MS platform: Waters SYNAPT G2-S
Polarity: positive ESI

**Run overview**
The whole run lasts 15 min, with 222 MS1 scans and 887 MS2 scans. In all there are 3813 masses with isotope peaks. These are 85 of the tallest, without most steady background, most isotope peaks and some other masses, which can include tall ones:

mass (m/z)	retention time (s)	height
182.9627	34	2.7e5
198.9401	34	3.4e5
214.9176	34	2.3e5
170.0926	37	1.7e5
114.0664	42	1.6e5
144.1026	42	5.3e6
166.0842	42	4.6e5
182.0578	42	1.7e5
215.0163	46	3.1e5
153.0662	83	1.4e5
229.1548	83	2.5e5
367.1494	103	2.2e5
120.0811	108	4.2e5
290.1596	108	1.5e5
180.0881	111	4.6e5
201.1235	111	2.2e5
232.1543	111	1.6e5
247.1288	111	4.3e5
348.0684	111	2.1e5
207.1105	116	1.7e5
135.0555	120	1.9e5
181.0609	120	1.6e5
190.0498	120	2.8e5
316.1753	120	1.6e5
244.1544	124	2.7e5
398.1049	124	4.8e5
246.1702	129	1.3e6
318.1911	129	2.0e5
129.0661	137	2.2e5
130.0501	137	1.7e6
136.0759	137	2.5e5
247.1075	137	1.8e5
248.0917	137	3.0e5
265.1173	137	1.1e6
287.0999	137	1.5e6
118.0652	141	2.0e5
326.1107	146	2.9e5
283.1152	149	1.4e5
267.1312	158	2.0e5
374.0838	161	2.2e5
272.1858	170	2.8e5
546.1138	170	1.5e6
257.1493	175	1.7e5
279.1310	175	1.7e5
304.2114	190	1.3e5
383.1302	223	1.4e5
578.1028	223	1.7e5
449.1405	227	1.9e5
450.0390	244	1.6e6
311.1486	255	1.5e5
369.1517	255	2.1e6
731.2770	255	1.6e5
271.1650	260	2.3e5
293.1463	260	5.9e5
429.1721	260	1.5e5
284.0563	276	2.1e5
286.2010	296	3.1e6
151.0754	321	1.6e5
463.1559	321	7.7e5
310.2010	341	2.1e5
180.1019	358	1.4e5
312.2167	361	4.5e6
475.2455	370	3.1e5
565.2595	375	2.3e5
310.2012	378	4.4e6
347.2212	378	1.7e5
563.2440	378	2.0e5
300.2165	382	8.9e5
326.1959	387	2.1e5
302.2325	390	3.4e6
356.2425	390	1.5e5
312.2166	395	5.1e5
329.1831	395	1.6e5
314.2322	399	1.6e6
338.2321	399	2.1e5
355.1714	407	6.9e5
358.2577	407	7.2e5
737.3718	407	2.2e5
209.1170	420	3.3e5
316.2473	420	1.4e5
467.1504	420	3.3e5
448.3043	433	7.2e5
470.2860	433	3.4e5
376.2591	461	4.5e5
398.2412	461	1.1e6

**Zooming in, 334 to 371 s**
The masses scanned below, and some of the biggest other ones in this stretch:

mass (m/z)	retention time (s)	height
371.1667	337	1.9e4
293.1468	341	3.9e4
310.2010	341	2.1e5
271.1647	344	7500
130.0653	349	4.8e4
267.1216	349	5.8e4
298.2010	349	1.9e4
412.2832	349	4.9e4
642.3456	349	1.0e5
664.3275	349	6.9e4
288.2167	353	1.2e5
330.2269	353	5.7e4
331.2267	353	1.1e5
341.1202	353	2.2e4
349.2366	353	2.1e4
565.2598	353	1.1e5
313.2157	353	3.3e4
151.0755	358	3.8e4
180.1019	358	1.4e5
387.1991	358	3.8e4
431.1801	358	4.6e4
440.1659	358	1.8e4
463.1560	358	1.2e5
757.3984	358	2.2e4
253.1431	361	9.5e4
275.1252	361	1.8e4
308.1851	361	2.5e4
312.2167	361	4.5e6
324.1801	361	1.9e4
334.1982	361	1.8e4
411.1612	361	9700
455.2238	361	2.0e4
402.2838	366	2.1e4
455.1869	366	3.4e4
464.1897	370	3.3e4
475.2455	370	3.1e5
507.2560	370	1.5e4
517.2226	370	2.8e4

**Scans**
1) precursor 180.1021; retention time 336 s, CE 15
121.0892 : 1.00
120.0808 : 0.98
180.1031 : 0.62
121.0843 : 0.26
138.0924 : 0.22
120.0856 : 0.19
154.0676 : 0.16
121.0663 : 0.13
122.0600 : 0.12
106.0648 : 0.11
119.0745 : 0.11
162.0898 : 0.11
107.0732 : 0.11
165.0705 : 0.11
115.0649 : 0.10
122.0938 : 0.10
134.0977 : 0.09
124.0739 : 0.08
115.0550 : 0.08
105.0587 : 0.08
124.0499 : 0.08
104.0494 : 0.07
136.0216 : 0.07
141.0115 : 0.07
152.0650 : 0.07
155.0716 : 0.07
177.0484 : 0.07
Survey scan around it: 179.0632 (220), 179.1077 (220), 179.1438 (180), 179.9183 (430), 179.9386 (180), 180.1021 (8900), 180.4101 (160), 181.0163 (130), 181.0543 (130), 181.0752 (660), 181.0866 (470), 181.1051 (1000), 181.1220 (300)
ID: Ion C10H14NO2+, likely [M+H]+ of C10H13NO2; structure open. Confidence 0.79.
Fragment ions:
  104.0494 = C7H6N+ (loss of C3H8O2)
  106.0648 = C7H8N+ (loss of C3H6O2)
  115.0550 = C9H7+
  120.0808 = C8H10N+ (loss of C2H4O2)
  122.0600 = C7H8NO+ (loss of C3H6O)
  134.0977 = C9H12N+ (loss of CH2O2)
  138.0924 = C8H12NO+ (loss of C2H2O)
  180.1031 = precursor

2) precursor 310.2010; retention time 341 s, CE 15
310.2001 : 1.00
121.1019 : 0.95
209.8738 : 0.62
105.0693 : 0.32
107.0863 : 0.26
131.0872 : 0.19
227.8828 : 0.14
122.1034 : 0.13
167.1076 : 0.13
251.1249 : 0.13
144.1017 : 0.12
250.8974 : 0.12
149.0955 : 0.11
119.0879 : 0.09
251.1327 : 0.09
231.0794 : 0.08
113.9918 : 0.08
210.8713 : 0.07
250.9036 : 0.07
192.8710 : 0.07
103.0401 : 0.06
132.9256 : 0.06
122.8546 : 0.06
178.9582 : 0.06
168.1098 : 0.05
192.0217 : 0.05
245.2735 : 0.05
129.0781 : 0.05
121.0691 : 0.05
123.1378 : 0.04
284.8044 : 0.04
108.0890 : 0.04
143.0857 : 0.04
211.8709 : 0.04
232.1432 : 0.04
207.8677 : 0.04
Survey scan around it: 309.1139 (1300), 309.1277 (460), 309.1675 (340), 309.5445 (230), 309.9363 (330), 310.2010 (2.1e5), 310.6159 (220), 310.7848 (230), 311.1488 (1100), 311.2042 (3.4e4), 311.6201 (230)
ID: Tentatively the lipid CAR 10:3 (C17H27NO4, [M+H]+). A better scan would help confirm this. Confidence 0.54.
Fragment ions:
  103.0401 = C4H7O3+
  105.0693 = C8H9+
  107.0863 = C8H11+
  121.1019 = C9H13+
  143.0857 = C11H11+
  144.1017 = C7H14NO2+
  149.0955 = C10H13O+
  167.1076 = C10H15O2+
  310.2001 = precursor

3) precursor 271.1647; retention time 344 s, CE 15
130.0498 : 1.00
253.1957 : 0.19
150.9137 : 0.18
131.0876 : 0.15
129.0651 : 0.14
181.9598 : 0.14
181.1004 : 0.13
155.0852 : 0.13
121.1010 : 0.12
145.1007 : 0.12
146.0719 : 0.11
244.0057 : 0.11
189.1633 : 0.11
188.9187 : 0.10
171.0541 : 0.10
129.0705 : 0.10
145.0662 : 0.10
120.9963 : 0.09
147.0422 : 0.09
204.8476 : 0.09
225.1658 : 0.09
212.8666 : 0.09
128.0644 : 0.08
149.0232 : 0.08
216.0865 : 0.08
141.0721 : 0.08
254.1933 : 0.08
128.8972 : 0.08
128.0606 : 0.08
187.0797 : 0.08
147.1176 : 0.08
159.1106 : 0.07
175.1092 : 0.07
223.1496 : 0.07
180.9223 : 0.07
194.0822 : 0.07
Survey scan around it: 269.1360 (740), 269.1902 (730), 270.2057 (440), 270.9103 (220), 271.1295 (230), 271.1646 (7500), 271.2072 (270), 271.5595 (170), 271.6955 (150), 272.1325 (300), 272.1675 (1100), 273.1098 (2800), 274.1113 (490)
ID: Ion C13H23N2O4+, likely [M+H]+ of C13H22N2O4; structure open. Confidence 0.72. Class: Carboxylic acids and derivatives. A better scan would help confirm this.
Fragment ions:
  121.1010 = C9H13+
  129.0651 = C5H9N2O2+
  129.0705 = C10H9+
  130.0498 = C5H8NO3+
  145.0662 = C10H9O+
  145.1007 = C11H13+
  147.1176 = C11H15+
  149.0232 = C8H5O3+
  155.0852 = C12H11+
  175.1092 = C7H15N2O3+ (loss of C6H8O)
  194.0822 = C10H12NO3+

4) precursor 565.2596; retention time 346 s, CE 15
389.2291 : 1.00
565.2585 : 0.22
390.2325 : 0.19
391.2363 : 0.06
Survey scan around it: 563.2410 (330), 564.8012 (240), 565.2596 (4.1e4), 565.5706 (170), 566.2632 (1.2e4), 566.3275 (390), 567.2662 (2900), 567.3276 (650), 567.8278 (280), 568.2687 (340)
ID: Ion C27H42NaO11+, likely [M+Na]+ of C27H42O11; structure open. Confidence 0.97. Class: Steroids and steroid derivatives.
Candidates for C27H42O11 [M+Na]+, with the chance of each:
  Cortolone-3-glucuronide, CC12CC(OC3OC(C(=O)O)C(O)C(O)C3O)CCC1CCC1C2C(=O)CC2(C)C1CCC2(O)C(O)CO, p=21%
  CC12CCC(O)CC1CCC1C2C(O)CC2(C)C1CCC2(O)C(=O)COC1OC(C(=O)O)C(O)C(O)C1O, p=11%
  CC12CCC(OC3OC(C(=O)O)C(O)C(O)C3O)CC1CCC1C2C(O)CC2(C)C1CCC2(O)C(=O)CO, p=8%
  CC12CC(=O)C(OC3OC(C(=O)O)C(O)C(O)C3O)CC1CCC1C2C(O)CC2(C)C1CCC2(O)CCO, p=5%
  other, p=55%
Fragment ions:
  389.2291 = C21H34NaO5+
  565.2585 = precursor

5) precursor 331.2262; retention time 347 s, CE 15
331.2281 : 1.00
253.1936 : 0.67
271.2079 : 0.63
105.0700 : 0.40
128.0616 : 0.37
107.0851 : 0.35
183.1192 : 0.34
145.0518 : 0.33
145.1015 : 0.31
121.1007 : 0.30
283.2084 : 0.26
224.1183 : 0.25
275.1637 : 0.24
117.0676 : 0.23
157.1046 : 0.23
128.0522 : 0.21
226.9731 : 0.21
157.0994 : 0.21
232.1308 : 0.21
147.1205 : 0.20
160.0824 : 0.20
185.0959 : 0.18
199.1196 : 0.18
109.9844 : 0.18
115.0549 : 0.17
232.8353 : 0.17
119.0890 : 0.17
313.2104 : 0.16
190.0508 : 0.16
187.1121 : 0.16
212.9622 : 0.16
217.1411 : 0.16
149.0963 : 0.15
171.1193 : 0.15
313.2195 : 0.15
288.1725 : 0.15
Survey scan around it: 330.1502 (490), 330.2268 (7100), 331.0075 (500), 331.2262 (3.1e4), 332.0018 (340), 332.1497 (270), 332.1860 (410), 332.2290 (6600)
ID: Composition C21H31O3+; not identified further.

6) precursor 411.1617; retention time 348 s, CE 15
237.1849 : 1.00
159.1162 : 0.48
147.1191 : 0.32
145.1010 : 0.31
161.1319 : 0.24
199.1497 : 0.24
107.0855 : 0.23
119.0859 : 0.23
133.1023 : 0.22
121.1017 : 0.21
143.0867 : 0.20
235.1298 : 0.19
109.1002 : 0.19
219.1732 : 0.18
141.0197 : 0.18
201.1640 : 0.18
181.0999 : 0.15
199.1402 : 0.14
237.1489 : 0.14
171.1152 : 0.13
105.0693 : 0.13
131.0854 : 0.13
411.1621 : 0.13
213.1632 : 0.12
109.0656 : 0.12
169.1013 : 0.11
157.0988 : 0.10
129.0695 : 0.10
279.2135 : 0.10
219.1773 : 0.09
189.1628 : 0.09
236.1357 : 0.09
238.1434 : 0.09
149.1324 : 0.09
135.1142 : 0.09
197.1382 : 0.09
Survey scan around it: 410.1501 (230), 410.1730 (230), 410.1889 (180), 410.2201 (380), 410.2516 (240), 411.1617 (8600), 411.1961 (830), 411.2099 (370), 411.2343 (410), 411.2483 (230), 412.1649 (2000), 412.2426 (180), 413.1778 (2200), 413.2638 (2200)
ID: Losses from the precursor: C6H8O6 to 235.1298. Small ions: 169.1013 C13H13+, 149.1324 C11H17+, 143.0867 C11H11+, 133.1023 C10H13+, 131.0854 C10H11+, 121.1017 C9H13+, 119.0859 C9H11+, 107.0855 C8H11+.

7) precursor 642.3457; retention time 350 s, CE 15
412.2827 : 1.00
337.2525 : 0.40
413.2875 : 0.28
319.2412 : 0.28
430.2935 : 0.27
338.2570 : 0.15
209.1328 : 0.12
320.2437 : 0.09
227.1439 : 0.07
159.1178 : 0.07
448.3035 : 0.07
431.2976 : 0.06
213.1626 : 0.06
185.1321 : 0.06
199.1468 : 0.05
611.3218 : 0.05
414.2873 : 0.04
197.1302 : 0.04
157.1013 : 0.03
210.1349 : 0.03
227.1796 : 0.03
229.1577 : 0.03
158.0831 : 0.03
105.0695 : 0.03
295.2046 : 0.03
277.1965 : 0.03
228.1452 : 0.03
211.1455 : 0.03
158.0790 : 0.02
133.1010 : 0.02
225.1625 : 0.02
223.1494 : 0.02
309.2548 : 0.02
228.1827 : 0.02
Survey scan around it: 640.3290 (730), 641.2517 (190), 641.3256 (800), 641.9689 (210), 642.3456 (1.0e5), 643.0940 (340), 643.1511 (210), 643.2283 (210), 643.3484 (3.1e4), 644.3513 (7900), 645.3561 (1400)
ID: Tentatively CC(CCC(=O)NCC(=O)O)C1CCC2C3C(O)CC4CC(OC5OC(C(=O)O)C(O)C(O)C5O)CCC4(C)C3CC(O)C12C or a related isomer (C32H51NO12, [M+H]+). Confidence 0.52. Class: Steroids and steroid derivatives.
Candidates for C32H51NO12 [M+H]+, with the chance of each:
  CC(CCC(=O)NCC(=O)O)C1CCC2C3C(O)CC4CC(OC5OC(C(=O)O)C(O)C(O)C5O)CCC4(C)C3CC(O)C12C, p=19%
  CC(CCC(=O)NCC(=O)O)C1CCC2C3CCC4CC(OC5OC(C(=O)O)C(O)C(O)C5O)CC(O)C4(C)C3CC(O)C12C, p=4%
  CC(CCC(=O)NCC(=O)O)C1CCC2C3C(O)CC4CC(O)CCC4(C)C3CC(OC3OC(C(=O)O)C(O)C(O)C3O)C12C (in silico), p=3%
  other, p=74%
Fragment ions:
  159.1178 = C12H15+
  185.1321 = C14H17+
  199.1468 = C15H19+
  209.1328 = C16H17+
  213.1626 = C16H21+
  227.1439 = C16H19O+
  319.2412 = C24H31+
  337.2525 = C24H33O+
  430.2935 = C26H40NO4+

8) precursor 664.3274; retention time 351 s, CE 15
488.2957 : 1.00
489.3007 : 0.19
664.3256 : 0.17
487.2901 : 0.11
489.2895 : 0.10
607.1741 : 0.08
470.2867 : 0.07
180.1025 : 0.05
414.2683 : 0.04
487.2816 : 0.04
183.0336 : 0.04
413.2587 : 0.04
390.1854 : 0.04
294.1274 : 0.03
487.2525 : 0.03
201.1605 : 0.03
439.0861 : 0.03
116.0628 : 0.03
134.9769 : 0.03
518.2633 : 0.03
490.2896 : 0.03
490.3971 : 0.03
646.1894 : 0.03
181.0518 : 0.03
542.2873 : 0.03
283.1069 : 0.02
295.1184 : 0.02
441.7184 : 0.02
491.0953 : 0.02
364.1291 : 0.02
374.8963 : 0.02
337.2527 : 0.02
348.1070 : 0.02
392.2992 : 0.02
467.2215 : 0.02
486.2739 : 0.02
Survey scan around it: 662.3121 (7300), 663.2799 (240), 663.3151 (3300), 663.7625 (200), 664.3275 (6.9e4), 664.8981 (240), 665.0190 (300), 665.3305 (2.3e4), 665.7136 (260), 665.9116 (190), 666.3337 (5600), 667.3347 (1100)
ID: Comes out with scan 7, and together they fit one molecule, C32H51NO12, as [M+H]+ there and [M+Na]+ here. The ion is then C32H51NNaO12+.
Candidates for C32H51NO12 [M+Na]+, with the chance of each:
  CC(CCC(=O)NCC(=O)O)C1CCC2C3C(O)CC4CC(OC5OC(C(=O)O)C(O)C(O)C5O)CCC4(C)C3CC(O)C12C, p=20%
  other, p=80%
Fragment ions:
  180.1025 = C10H14NO2+
  414.2683 = C18H40NO9+
  489.2895 = C21H45O12+
  664.3256 = precursor

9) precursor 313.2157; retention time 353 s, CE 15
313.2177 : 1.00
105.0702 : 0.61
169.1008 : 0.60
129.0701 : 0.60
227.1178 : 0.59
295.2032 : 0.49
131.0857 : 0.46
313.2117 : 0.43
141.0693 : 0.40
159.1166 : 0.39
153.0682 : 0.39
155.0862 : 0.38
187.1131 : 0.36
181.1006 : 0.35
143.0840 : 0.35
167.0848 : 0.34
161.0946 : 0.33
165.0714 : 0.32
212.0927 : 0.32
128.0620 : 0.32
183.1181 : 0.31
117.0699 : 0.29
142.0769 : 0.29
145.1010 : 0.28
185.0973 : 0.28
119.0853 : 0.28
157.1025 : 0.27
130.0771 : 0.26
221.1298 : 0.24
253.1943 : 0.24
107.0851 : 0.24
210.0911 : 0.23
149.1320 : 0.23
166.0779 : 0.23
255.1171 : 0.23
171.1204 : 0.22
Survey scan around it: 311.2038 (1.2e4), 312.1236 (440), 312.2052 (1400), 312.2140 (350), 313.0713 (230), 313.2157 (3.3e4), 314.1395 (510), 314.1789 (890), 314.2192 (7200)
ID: Composition C21H29O2+; not identified further. Confidence 0.99.
Candidates for C21H30O3 [M+H-H2O]+, with the chance of each:
  CC(=O)C1=CC=C2C3CCC4CC(O)CCC4(C)C3CC(O)C12C, p=14%
  other, p=86%
Fragment ions:
  105.0702 = C8H9+
  107.0851 = C8H11+
  117.0699 = C9H9+
  119.0853 = C9H11+
  129.0701 = C10H9+
  131.0857 = C10H11+
  141.0693 = C11H9+
  145.1010 = C11H13+
  149.1320 = C11H17+
  155.0862 = C12H11+
  157.1025 = C12H13+
  159.1166 = C12H15+
  165.0714 = C13H9+
  167.0848 = C13H11+
  169.1008 = C13H13+
  181.1006 = C14H13+
  183.1181 = C14H15+
  185.0973 = C13H13O+
  187.1131 = C13H15O+
  253.1943 = C19H25+ (loss of C2H4O2)
  313.2177 = precursor

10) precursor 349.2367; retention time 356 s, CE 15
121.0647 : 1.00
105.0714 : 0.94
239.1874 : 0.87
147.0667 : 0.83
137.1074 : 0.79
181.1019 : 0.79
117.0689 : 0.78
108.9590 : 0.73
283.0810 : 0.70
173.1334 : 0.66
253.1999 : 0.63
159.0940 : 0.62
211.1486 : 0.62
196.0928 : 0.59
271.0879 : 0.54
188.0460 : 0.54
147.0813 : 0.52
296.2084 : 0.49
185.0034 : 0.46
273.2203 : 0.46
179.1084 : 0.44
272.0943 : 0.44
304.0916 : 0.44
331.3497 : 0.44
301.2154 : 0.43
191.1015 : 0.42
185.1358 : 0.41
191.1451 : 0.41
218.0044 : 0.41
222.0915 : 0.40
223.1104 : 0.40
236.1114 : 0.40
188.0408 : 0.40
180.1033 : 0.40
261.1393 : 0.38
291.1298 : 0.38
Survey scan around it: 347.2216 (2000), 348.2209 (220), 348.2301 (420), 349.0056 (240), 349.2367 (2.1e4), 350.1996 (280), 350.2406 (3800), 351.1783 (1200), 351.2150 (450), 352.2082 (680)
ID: Best ion formula, uncertain: C21H33O4+. Much of the strong signal is not assigned to this ion.

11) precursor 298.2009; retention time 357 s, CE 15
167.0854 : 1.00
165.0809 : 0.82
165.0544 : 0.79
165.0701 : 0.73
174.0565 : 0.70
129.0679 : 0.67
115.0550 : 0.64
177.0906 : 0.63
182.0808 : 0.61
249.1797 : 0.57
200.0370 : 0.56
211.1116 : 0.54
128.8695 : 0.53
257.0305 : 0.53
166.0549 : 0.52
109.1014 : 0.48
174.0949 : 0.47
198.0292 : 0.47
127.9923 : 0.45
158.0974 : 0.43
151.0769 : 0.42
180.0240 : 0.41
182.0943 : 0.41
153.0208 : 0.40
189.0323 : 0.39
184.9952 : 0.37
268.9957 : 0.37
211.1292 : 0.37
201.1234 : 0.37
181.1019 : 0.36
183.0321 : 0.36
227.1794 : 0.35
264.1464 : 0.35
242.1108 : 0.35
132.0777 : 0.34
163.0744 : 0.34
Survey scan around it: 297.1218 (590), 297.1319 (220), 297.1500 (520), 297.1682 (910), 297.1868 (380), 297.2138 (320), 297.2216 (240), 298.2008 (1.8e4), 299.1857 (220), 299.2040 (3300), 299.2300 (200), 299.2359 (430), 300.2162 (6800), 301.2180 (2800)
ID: Composition C16H28NO4+; not identified further. A better scan would help confirm this. Much of the strong signal is not assigned to this ion.

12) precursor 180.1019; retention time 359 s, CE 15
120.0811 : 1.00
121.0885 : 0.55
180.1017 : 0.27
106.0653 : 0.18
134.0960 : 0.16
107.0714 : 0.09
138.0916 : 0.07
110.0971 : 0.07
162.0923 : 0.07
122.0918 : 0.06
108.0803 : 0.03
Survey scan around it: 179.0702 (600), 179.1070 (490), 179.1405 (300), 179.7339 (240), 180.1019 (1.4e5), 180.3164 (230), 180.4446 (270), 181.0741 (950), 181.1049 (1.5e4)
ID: Composition C10H14NO2+; not identified further. Confidence 1.00. Class: Pyridines and derivatives.
Fragment ions:
  106.0653 = C7H8N+ (loss of C3H6O2)
  110.0971 = C7H12N+ (loss of C3H2O2)
  120.0811 = C8H10N+ (loss of C2H4O2)
  134.0960 = C9H12N+ (loss of CH2O2)
  138.0916 = C8H12NO+ (loss of C2H2O)
  162.0923 = C10H12NO+ (loss of H2O)
  180.1017 = precursor

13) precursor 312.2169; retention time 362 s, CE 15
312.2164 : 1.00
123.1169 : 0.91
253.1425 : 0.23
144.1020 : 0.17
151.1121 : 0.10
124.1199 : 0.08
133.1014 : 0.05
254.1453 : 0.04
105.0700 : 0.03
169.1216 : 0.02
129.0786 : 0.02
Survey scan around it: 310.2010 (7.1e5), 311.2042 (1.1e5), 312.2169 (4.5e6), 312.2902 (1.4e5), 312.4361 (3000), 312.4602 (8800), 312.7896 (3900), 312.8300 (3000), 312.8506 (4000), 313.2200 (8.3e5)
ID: Composition C17H30NO4+; not identified further. Confidence 0.93.
Candidates for C17H29NO4 [M+H]+, with the chance of each:
  CC(C)=CCCC(C)=CC(=O)OC(CC(=O)[O-])C[N+](C)(C)C, p=23%
  other, p=77%
Fragment ions:
  123.1169 = C9H15+
  133.1014 = C10H13+
  144.1020 = C7H14NO2+
  151.1121 = C10H15O+
  253.1425 = C14H21O4+ (loss of C3H9N)
  312.2164 = precursor

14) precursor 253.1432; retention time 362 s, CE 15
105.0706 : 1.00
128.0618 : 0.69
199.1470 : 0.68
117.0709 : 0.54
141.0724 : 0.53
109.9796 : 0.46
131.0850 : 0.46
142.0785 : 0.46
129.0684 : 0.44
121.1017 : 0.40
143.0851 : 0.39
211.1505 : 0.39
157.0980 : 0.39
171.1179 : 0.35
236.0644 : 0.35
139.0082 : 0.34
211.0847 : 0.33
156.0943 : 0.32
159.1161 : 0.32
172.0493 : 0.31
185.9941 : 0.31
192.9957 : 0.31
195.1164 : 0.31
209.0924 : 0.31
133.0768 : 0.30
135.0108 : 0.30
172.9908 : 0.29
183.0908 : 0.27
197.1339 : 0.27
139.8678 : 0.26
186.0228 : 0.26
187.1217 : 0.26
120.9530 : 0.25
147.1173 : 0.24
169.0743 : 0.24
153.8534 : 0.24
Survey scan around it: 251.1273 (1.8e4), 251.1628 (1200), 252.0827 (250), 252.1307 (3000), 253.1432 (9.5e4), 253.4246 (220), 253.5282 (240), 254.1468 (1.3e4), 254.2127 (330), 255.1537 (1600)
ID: Appears at about the same time as scan 13, which has this ion among its fragments, so it may be a piece broken off in the ion source. From this scan alone: Best ion formula, uncertain: C14H21O4+. Much of the strong signal is not assigned to this ion.

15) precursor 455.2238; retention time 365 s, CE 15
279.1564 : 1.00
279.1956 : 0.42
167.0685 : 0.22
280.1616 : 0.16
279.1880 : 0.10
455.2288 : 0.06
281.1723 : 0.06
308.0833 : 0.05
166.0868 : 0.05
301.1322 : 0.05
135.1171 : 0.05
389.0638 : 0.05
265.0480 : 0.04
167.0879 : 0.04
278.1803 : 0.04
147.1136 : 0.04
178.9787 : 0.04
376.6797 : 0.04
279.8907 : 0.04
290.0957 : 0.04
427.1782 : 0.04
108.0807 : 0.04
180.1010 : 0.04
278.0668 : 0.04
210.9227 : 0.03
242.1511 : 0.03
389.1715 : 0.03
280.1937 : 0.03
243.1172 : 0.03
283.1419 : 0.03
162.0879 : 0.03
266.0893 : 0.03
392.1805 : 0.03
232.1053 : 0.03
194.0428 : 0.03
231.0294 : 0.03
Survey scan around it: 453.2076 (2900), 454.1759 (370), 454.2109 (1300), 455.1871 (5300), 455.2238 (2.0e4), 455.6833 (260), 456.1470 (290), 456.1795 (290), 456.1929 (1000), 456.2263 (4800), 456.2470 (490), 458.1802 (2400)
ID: Ion C21H36NaO9+, likely [M+Na]+ of C21H36O9; structure open. A better scan would help confirm this. Confidence 0.72.
Fragment ions:
  135.1171 = C10H15+
  167.0685 = C7H12NaO3+
  279.1564 = C14H24NaO4+
  281.1723 = C14H26NaO4+
  455.2288 = precursor

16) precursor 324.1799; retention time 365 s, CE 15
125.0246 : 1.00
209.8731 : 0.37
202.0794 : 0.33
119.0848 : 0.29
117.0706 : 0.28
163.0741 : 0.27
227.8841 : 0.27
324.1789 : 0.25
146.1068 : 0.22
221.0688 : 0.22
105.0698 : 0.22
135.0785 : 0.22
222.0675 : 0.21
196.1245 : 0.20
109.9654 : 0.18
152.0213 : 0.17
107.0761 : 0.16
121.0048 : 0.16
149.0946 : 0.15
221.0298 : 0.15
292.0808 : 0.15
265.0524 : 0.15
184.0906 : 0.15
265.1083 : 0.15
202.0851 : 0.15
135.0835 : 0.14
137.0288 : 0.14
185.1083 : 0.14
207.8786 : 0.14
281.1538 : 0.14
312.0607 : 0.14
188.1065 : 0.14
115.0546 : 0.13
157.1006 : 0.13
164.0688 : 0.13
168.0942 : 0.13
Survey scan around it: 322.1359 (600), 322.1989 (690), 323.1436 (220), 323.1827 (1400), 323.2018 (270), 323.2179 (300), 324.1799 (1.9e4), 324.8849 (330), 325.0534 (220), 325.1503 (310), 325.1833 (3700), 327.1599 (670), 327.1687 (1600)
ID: Best ion formula, uncertain: C17H26NO5+. Another ion of the same compound would help confirm this. Much of the strong signal is not assigned to this ion.

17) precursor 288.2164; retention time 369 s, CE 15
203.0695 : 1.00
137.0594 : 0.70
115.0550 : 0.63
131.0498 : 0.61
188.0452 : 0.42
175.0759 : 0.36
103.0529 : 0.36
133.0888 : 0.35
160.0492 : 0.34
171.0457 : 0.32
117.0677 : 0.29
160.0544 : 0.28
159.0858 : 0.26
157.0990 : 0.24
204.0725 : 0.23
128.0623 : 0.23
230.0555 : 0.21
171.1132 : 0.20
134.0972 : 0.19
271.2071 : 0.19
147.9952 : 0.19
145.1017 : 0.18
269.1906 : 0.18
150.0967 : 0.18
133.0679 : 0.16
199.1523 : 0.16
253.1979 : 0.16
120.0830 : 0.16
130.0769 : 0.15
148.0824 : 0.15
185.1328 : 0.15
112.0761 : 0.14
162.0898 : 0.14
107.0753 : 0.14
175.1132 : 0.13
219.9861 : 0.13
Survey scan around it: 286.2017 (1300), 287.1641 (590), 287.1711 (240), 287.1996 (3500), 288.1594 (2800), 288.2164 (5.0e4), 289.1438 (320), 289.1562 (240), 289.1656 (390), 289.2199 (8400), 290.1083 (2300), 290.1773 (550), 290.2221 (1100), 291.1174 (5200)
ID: Best ion formula, uncertain: C15H30NO4+. A better scan would help confirm this. Much of the strong signal is not assigned to this ion.

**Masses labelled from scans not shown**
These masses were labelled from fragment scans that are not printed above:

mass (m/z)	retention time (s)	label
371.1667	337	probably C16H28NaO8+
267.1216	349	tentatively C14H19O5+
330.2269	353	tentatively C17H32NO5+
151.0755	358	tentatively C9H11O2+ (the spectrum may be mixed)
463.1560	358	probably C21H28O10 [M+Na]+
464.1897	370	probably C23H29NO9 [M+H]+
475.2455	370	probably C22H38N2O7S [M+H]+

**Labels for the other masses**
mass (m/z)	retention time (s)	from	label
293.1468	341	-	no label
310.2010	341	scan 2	tentatively CAR 10:3, C17H27NO4 [M+H]+
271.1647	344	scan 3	probably C13H22N2O4 [M+H]+
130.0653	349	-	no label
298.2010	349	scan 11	probably C16H28NO4+ (the spectrum may be mixed)
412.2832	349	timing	probably an in-source fragment of the molecule that gives 642.3456 (C32H51NO12)
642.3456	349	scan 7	tentatively CC(CCC(=O)NCC(=O)O)C1CCC2C3C(O)CC4CC(OC5OC(C(=O)O)C(O)C(O)C5O)CCC4(C)C3CC(O)C12C or an isomer, C32H51NO12 [M+H]+
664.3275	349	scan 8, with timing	probably [M+Na]+ of the molecule that gives 642.3456 (C32H51NO12)
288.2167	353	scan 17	tentatively C15H30NO4+ (the spectrum may be mixed)
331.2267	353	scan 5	probably C21H31O3+
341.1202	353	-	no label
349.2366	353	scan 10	tentatively C21H33O4+ (the spectrum may be mixed)
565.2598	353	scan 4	probably C27H42O11 [M+Na]+
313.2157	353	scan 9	C21H29O2+
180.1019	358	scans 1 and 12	probably C10H13NO2 [M+H]+
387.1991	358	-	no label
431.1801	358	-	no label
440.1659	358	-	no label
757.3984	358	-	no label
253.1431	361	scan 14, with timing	C14H21O4+, probably an in-source fragment of the molecule that gives 312.2167 (C17H30NO4+)
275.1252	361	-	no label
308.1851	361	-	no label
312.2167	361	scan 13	C17H30NO4+
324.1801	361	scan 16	tentatively C17H26NO5+ (the spectrum may be mixed)
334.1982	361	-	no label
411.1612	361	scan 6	no label
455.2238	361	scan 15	probably C21H36O9 [M+Na]+
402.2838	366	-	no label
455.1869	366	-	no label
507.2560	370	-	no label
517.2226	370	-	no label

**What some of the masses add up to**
- At 349 s, 3 masses probably come from one molecule, tentatively CC(CCC(=O)NCC(=O)O)C1CCC2C3C(O)CC4CC(OC5OC(C(=O)O)C(O)C(O)C5O)CCC4(C)C3CC(O)C12C or an isomer (C32H51NO12): 642.3456 [M+H]+, 664.3275 [M+Na]+ and 412.2832 fragment.